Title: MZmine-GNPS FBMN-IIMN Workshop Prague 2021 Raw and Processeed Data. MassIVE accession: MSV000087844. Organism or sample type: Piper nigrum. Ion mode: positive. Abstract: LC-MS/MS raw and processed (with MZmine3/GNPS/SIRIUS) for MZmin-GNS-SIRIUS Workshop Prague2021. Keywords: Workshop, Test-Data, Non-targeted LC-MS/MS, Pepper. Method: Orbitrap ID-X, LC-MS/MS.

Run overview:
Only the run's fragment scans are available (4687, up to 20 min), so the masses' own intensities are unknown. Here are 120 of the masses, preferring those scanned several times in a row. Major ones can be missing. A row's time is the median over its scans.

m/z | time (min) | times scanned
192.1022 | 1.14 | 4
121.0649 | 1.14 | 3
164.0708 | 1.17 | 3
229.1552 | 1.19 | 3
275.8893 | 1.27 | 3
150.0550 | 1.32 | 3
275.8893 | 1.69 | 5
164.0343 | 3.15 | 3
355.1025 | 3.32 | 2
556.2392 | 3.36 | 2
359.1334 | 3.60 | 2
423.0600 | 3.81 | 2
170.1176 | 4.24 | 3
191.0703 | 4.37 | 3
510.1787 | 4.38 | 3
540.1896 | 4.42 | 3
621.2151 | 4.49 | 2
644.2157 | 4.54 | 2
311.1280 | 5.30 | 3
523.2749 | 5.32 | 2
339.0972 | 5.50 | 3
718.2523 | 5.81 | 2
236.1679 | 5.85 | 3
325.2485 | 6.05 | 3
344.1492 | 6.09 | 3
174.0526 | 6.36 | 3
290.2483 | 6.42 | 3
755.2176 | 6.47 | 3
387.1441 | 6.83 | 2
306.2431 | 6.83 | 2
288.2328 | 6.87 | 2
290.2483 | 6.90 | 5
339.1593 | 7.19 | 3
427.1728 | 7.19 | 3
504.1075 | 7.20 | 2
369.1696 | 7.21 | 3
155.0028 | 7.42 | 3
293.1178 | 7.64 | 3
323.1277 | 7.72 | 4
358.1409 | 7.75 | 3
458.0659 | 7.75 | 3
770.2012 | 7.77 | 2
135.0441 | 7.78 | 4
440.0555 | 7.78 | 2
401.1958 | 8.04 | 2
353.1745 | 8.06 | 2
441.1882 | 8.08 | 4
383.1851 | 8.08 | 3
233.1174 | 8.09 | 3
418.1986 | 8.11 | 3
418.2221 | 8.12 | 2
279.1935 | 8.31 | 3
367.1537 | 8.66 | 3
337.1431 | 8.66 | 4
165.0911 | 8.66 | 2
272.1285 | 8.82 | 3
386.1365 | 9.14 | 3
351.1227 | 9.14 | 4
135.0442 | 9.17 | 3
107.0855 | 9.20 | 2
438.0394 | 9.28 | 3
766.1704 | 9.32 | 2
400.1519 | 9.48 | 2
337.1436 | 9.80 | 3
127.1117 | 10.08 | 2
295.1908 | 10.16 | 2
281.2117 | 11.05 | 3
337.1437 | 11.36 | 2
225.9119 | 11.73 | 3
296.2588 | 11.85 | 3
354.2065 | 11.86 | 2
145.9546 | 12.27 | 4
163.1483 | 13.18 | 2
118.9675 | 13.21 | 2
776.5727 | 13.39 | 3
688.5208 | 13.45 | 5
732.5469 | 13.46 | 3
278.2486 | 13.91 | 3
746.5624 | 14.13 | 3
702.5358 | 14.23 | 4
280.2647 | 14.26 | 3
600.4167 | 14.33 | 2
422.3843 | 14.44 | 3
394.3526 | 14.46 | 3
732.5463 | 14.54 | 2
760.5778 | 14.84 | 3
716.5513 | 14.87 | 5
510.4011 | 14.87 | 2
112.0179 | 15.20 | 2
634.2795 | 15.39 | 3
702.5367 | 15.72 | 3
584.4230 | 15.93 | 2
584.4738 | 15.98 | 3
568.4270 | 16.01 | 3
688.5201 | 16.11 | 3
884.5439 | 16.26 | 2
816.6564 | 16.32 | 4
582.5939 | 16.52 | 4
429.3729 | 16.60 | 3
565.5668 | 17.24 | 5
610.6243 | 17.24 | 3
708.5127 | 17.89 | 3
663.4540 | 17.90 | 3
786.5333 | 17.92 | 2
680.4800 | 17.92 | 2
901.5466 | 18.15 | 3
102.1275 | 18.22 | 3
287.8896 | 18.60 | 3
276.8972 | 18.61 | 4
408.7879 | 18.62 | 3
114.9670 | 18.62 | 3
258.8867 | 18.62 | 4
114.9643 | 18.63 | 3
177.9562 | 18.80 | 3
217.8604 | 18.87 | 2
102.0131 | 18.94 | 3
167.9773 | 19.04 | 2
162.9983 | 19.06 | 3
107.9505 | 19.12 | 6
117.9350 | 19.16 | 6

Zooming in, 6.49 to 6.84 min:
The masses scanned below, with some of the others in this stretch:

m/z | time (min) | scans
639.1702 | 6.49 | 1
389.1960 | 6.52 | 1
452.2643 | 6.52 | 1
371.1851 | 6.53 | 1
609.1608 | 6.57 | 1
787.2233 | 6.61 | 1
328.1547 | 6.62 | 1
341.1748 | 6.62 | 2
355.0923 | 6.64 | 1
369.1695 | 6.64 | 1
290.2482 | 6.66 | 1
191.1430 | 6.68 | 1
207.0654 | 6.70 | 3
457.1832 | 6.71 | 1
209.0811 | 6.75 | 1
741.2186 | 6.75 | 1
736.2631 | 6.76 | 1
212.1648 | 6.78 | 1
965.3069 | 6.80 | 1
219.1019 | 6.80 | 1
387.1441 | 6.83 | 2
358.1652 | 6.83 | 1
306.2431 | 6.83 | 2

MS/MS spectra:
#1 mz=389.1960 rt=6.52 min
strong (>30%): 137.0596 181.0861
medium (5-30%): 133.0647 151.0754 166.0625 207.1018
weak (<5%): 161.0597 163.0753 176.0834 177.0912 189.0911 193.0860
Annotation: Ion formula C22H29O6+; adduct and structure open.
Fragment ions: 207.1018 = C12H15O3+; 189.0911 = C12H13O2+; 181.0861 = C10H13O3+; 166.0625 = C9H10O3+•; 163.0753 = C10H11O2+; 151.0754 = C9H11O2+; 137.0596 = C8H9O2+; 133.0647 = C9H9O+

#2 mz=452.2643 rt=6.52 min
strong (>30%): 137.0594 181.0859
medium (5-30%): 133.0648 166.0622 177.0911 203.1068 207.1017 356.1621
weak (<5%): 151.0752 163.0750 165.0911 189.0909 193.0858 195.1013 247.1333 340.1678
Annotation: Formula candidates: C24H38NO7+ 0.79. If C24H38NO7+: assigned ions: 207.1017 C12H15O3+, 203.1068 C13H15O2+, 189.0909 C12H13O2+, 181.0859 C10H13O3+, 177.0911 C11H13O2+, 163.0750 C10H11O2+, 151.0752 C9H11O2+, 137.0594 C8H9O2+, 133.0648 C9H9O+.

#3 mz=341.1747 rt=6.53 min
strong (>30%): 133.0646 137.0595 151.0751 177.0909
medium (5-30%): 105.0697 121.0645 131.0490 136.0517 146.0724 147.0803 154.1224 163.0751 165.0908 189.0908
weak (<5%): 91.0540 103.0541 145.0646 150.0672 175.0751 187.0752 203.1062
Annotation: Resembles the [M+H-2H2O]+ spectrum of Secoisolariciresinol (COc1cc(CC(CO)C(CO)Cc2ccc(O)c(OC)c2)ccc1O, m/z 327.1591); the precursor differs by +CH2. That gives C21H25O4+. Suggests one more CH2 (methylated form or homolog). The link is tentative.
Fragment ions: 203.1062 = C13H15O2+; 189.0908 = C12H13O2+; 187.0752 = C12H11O2+; 177.0909 = C11H13O2+; 175.0751 = C11H11O2+; 165.0908 = C10H13O2+; 163.0751 = C10H11O2+; 151.0751 = C9H11O2+; 147.0803 = C10H11O+; 145.0646 = C10H9O+; 137.0595 = C8H9O2+; 136.0517 = C8H8O2+•; 133.0646 = C9H9O+; 131.0490 = C9H7O+; 121.0645 = C8H9O+; 105.0697 = C8H9+; 103.0541 = C8H7+; 91.0540 = C7H7+

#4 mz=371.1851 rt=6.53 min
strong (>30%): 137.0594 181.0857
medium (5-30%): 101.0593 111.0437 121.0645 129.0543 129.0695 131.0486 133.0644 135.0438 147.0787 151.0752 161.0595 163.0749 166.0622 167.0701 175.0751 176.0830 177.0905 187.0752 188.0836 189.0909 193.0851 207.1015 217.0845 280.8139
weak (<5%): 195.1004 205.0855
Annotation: Ion formula C22H27O5+; adduct and structure open.
Structure candidates for C22H28O6 [M+H-H2O]+, most likely first: COc1cc(CC2COCC2Cc2cc(OC)c(OC)c(OC)c2)ccc1O: 0.10; none of these: 0.90
Fragment ions: 217.0845 = C13H13O3+; 207.1015 = C12H15O3+; 205.0855 = C12H13O3+; 195.1004 = C11H15O3+; 193.0851 = C11H13O3+; 189.0909 = C12H13O2+; 187.0752 = C12H11O2+; 181.0857 = C10H13O3+; 177.0905 = C11H13O2+; 175.0751 = C11H11O2+; 167.0701 = C9H11O3+; 166.0622 = C9H10O3+•; 163.0749 = C10H11O2+; 161.0595 = C10H9O2+; 151.0752 = C9H11O2+; 137.0594 = C8H9O2+; 135.0438 = C8H7O2+; 133.0644 = C9H9O+; 131.0486 = C9H7O+; 129.0695 = C10H9+; 129.0543 = C6H9O3+; 121.0645 = C8H9O+; 111.0437 = C6H7O2+; 101.0593 = C5H9O2+

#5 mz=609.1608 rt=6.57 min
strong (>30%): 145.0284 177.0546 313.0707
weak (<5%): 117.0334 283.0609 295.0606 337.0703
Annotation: C31H29O13+; most likely C31H28O13 as [M+H]+. No structure assigned.
Structure candidates for C31H28O13 [M+H]+, most likely first: COc1cc(C=CC(=O)OC2C(c3c(O)cc(O)c4c(=O)cc(-c5ccc(O)cc5)oc34)OC(CO)C(O)C2O)ccc1O: 0.26; Vitexin 2''-O-(E)-ferulate, COc1cc(C=CC(=O)OC2C(c3c(O)cc4oc(-c5ccc(O)cc5)cc(=O)c4c3O)OC(CO)C(O)C2O)ccc1O: 0.07; none of these: 0.67
Fragment ions: 313.0707 = C17H13O6+; 177.0546 = C10H9O3+; 145.0284 = C9H5O2+

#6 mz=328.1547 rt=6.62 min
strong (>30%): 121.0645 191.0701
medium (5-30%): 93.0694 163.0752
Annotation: Ion formula C19H22NO4+; adduct and structure open.
Fragment ions: 191.0701 = C11H11O3+; 163.0752 = C10H11O2+; 121.0645 = C8H9O+; 93.0694 = C7H9+

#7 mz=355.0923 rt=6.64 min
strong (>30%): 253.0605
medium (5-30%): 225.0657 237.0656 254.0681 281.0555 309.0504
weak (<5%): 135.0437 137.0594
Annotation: Precursor loses C2H6O to 309.0504. Formula candidates: C18H15N2O6+ 0.77. Top candidate: [M+H]+ of C18H14N2O6. If C18H15N2O6+: peaks explained: 309.0504 C16H9N2O5+, 281.0555 C15H9N2O4+, 253.0605 C14H9N2O3+, 237.0656 C14H9N2O2+, 225.0657 C13H9N2O2+.

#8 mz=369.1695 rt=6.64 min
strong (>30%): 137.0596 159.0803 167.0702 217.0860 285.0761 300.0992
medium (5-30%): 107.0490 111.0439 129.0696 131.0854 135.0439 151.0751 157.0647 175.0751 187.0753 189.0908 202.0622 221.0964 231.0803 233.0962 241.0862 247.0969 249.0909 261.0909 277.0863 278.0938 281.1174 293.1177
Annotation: Best ion formula, uncertain: C22H25O5+. This scan alone may not settle the call.
Fragment ions: 300.0992 = C17H16O5+•; 285.0761 = C16H13O5+ (C6H12 lost); 281.1174 = C18H17O3+ (C4H8O2 lost); 278.0938 = C18H14O3+•; 249.0909 = C17H13O2+; 241.0862 = C15H13O3+; 233.0962 = C17H13O+; 221.0964 = C16H13O+; 217.0860 = C13H13O3+; 189.0908 = C12H13O2+; 187.0753 = C12H11O2+; 175.0751 = C11H11O2+; 167.0702 = C9H11O3+; 159.0803 = C11H11O+; 157.0647 = C11H9O+; 151.0751 = C9H11O2+; 137.0596 = C8H9O2+; 135.0439 = C8H7O2+; 131.0854 = C10H11+; 129.0696 = C10H9+; 111.0439 = C6H7O2+; 107.0490 = C7H7O+

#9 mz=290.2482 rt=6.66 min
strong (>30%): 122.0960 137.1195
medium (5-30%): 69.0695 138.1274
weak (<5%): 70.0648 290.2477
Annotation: Best ion formula, uncertain: C19H32NO+.
Fragment ions: 290.2477 = C19H32NO+ (precursor); 138.1274 = C9H16N+; 122.0960 = C8H12N+; 70.0648 = C4H8N+; 69.0695 = C5H9+

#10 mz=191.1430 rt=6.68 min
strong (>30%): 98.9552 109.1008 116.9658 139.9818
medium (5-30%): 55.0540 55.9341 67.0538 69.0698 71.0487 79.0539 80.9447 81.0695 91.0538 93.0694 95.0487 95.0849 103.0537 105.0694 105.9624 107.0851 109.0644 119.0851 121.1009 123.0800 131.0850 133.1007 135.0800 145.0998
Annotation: Ion formula C13H19O+; adduct and structure open. This scan alone may not settle the call.
Structure candidates for C13H18O [M+H]+, most likely first: 4-(2,6,6-trimethylcyclohex-2-en-1-ylidene)but-3-en-2-one, CC(=O)C=C=C1C(C)=CCCC1(C)C: 0.21; 4-(6,6-dimethyl-2-bicyclo[3.1.1]hept-2-enyl)but-3-en-2-one, CC(=O)C=CC1=CCC2CC1C2(C)C: 0.14; none of these: 0.65
Fragment ions: 145.0998 = C11H13+ (C2H6O lost); 135.0800 = C9H11O+ (C4H8 lost); 133.1007 = C10H13+ (C3H6O lost); 131.0850 = C10H11+ (C3H8O lost); 123.0800 = C8H11O+ (C5H8 lost); 121.1009 = C9H13+ (C4H6O lost); 119.0851 = C9H11+ (C4H8O lost); 109.1008 = C8H13+ (C5H6O lost); 109.0644 = C7H9O+ (C6H10 lost); 107.0851 = C8H11+ (C5H8O lost); 105.0694 = C8H9+ (C5H10O lost); 103.0537 = C8H7+ (C5H12O lost); 95.0849 = C7H11+ (C6H8O lost); 95.0487 = C6H7O+ (C7H12 lost); 93.0694 = C7H9+ (C6H10O lost); 91.0538 = C7H7+; 81.0695 = C6H9+; 79.0539 = C6H7+; 71.0487 = C4H7O+; 69.0698 = C5H9+; 67.0538 = C5H7+; 55.0540 = C4H7+

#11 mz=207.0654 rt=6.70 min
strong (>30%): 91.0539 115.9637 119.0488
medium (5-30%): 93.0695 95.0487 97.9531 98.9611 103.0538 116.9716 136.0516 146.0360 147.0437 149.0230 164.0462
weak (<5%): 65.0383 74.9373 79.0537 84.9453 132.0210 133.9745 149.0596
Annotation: Ion formula C11H11O4+; adduct and structure open.
Fragment ions: 149.0230 = C8H5O3+ (C3H6O lost); 147.0437 = C9H7O2+ (C2H4O2 lost); 119.0488 = C8H7O+ (C3H4O3 lost); 103.0538 = C8H7+; 95.0487 = C6H7O+; 93.0695 = C7H9+; 91.0539 = C7H7+; 65.0383 = C5H5+

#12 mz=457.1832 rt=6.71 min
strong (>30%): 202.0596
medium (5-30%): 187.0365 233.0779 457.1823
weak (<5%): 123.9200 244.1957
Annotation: Formula candidates: C23H30NaO8+ 0.50.

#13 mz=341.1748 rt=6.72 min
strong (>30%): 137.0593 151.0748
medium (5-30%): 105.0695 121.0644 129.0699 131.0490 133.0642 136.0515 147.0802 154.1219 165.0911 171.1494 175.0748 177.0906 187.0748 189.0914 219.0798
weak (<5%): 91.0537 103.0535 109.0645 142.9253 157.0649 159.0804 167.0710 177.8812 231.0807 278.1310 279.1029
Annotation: Ion formula C21H25O4+; adduct and structure open.
Fragment ions: 189.0914 = C12H13O2+; 187.0748 = C12H11O2+; 177.0906 = C11H13O2+; 175.0748 = C11H11O2+; 165.0911 = C10H13O2+; 157.0649 = C11H9O+; 151.0748 = C9H11O2+; 147.0802 = C10H11O+; 137.0593 = C8H9O2+; 133.0642 = C9H9O+; 131.0490 = C9H7O+; 129.0699 = C10H9+; 121.0644 = C8H9O+; 109.0645 = C7H9O+; 105.0695 = C8H9+; 103.0535 = C8H7+; 91.0537 = C7H7+

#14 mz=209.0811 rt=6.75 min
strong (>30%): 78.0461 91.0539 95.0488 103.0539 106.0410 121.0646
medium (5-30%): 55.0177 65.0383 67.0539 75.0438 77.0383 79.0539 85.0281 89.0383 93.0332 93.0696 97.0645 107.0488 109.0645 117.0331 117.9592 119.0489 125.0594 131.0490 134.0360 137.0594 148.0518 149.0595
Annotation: Ion formula C11H13O4+; adduct and structure open.
Fragment ions: 149.0595 = C9H9O2+ (C2H4O2 lost); 137.0594 = C8H9O2+ (C3H4O2 lost); 134.0360 = C8H6O2+•; 131.0490 = C9H7O+ (C2H6O3 lost); 125.0594 = C7H9O2+ (C4H4O2 lost); 121.0646 = C8H9O+ (C3H4O3 lost); 119.0489 = C8H7O+ (C3H6O3 lost); 117.0331 = C8H5O+ (C3H8O3 lost); 109.0645 = C7H9O+; 107.0488 = C7H7O+; 106.0410 = C7H6O+•; 103.0539 = C8H7+; 97.0645 = C6H9O+; 95.0488 = C6H7O+; 93.0696 = C7H9+; 93.0332 = C6H5O+; 91.0539 = C7H7+; 89.0383 = C7H5+; 85.0281 = C4H5O2+; 79.0539 = C6H7+; 78.0461 = C6H6+•; 77.0383 = C6H5+; 75.0438 = C3H7O2+; 67.0539 = C5H7+; 65.0383 = C5H5+; 55.0177 = C3H3O+

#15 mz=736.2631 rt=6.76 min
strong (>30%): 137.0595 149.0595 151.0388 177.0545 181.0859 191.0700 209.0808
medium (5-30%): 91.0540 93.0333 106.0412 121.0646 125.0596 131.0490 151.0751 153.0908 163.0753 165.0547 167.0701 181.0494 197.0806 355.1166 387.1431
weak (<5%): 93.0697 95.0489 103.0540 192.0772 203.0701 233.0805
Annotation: Fragments with one fitting formula: 167.0701 C9H11O3+, 153.0908 C9H13O2+, 137.0595 C8H9O2+, 125.0596 C7H9O2+, 121.0646 C8H9O+, 93.0333 C6H5O+, 91.0540 C7H7+. Formula candidates: C31H46NO19+ 0.13.

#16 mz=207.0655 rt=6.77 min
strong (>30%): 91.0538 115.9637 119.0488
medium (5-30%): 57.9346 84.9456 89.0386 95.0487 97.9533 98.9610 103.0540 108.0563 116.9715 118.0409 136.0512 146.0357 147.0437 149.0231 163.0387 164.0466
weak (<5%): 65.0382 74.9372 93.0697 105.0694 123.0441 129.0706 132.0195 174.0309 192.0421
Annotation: Ion formula C11H11O4+; adduct and structure open.
Fragment ions: 164.0466 = C9H8O3+•; 163.0387 = C9H7O3+ (C2H4O lost); 149.0231 = C8H5O3+ (C3H6O lost); 147.0437 = C9H7O2+ (C2H4O2 lost); 123.0441 = C7H7O2+ (C4H4O2 lost); 119.0488 = C8H7O+ (C3H4O3 lost); 105.0694 = C8H9+; 103.0540 = C8H7+; 95.0487 = C6H7O+; 93.0697 = C7H9+; 91.0538 = C7H7+; 89.0386 = C7H5+; 65.0382 = C5H5+

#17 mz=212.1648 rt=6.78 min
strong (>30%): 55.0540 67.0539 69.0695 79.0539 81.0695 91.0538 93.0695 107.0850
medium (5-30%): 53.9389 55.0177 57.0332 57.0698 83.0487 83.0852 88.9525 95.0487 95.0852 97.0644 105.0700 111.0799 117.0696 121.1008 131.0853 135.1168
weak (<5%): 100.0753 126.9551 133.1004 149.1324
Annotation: Ion formula C12H22NO2+; adduct and structure open.
Structure candidates, most likely first: 12-amino-12-oxododecanoic acid, NC(=O)CCCCCCCCCCC(=O)O as [M+H-H2O]+ (in silico): 0.06; azacyclotridecane-2,13-dione, O=C1CCCCCCCCCCC(=O)N1 as [M+H]+: 0.06; none of these: 0.88
Fragment ions: 149.1324 = C11H17+ (CH5NO2 lost); 135.1168 = C10H15+ (C2H7NO2 lost); 133.1004 = C10H13+; 131.0853 = C10H11+; 121.1008 = C9H13+ (C3H9NO2 lost); 117.0696 = C9H9+; 111.0799 = C7H11O+; 107.0850 = C8H11+; 105.0700 = C8H9+; 100.0753 = C5H10NO+; 97.0644 = C6H9O+; 95.0852 = C7H11+; 95.0487 = C6H7O+; 93.0695 = C7H9+; 91.0538 = C7H7+; 83.0852 = C6H11+; 83.0487 = C5H7O+; 81.0695 = C6H9+; 79.0539 = C6H7+; 69.0695 = C5H9+; 67.0539 = C5H7+; 57.0698 = C4H9+; 57.0332 = C3H5O+; 55.0540 = C4H7+; 55.0177 = C3H3O+

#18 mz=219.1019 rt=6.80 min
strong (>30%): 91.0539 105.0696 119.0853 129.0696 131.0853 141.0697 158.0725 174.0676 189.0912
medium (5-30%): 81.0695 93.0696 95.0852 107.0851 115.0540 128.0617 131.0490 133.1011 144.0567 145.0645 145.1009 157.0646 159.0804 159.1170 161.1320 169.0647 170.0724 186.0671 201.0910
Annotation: Ion formula C13H15O3+; adduct and structure open.
Fragment ions: 201.0910 = C13H13O2+ (H2O lost); 189.0912 = C12H13O2+ (CH2O lost); 186.0671 = C12H10O2+•; 174.0676 = C11H10O2+•; 170.0724 = C12H10O+•; 169.0647 = C12H9O+; 159.0804 = C11H11O+ (C2H4O2 lost); 158.0725 = C11H10O+•; 157.0646 = C11H9O+ (C2H6O2 lost); 145.1009 = C11H13+ (C2H2O3 lost); 145.0645 = C10H9O+ (C3H6O2 lost); 144.0567 = C10H8O+•; 141.0697 = C11H9+ (C2H6O3 lost); 133.1011 = C10H13+ (C3H2O3 lost); 131.0853 = C10H11+ (C3H4O3 lost); 131.0490 = C9H7O+ (C4H8O2 lost); 129.0696 = C10H9+ (C3H6O3 lost); 128.0617 = C10H8+•; 119.0853 = C9H11+; 115.0540 = C9H7+; 107.0851 = C8H11+; 105.0696 = C8H9+; 95.0852 = C7H11+; 93.0696 = C7H9+; 91.0539 = C7H7+; 81.0695 = C6H9+

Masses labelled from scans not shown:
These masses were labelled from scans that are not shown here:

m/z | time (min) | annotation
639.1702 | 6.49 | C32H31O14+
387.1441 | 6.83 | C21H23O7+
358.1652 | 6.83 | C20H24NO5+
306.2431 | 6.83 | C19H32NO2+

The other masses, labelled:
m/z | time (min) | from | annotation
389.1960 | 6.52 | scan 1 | C22H29O6+
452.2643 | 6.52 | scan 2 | unlabelled
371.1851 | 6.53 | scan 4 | C22H27O5+
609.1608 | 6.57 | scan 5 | probably C31H28O13 [M+H]+
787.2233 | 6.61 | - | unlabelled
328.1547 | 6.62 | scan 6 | C19H22NO4+
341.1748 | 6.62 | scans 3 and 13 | C21H25O4+
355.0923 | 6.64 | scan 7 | unlabelled
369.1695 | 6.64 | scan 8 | tentatively C22H25O5+
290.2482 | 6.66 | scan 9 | tentatively C19H32NO+
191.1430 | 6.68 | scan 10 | probably C13H19O+
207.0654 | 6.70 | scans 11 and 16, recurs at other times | C11H11O4+ (perhaps background, or a peak's tail)
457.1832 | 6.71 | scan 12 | unlabelled
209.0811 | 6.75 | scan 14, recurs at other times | C11H13O4+ (perhaps background, or a peak's tail)
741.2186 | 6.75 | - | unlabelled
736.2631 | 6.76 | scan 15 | unlabelled
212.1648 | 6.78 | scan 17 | C12H22NO2+
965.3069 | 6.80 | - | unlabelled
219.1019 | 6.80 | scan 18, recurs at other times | C13H15O3+ (perhaps background, or a peak's tail)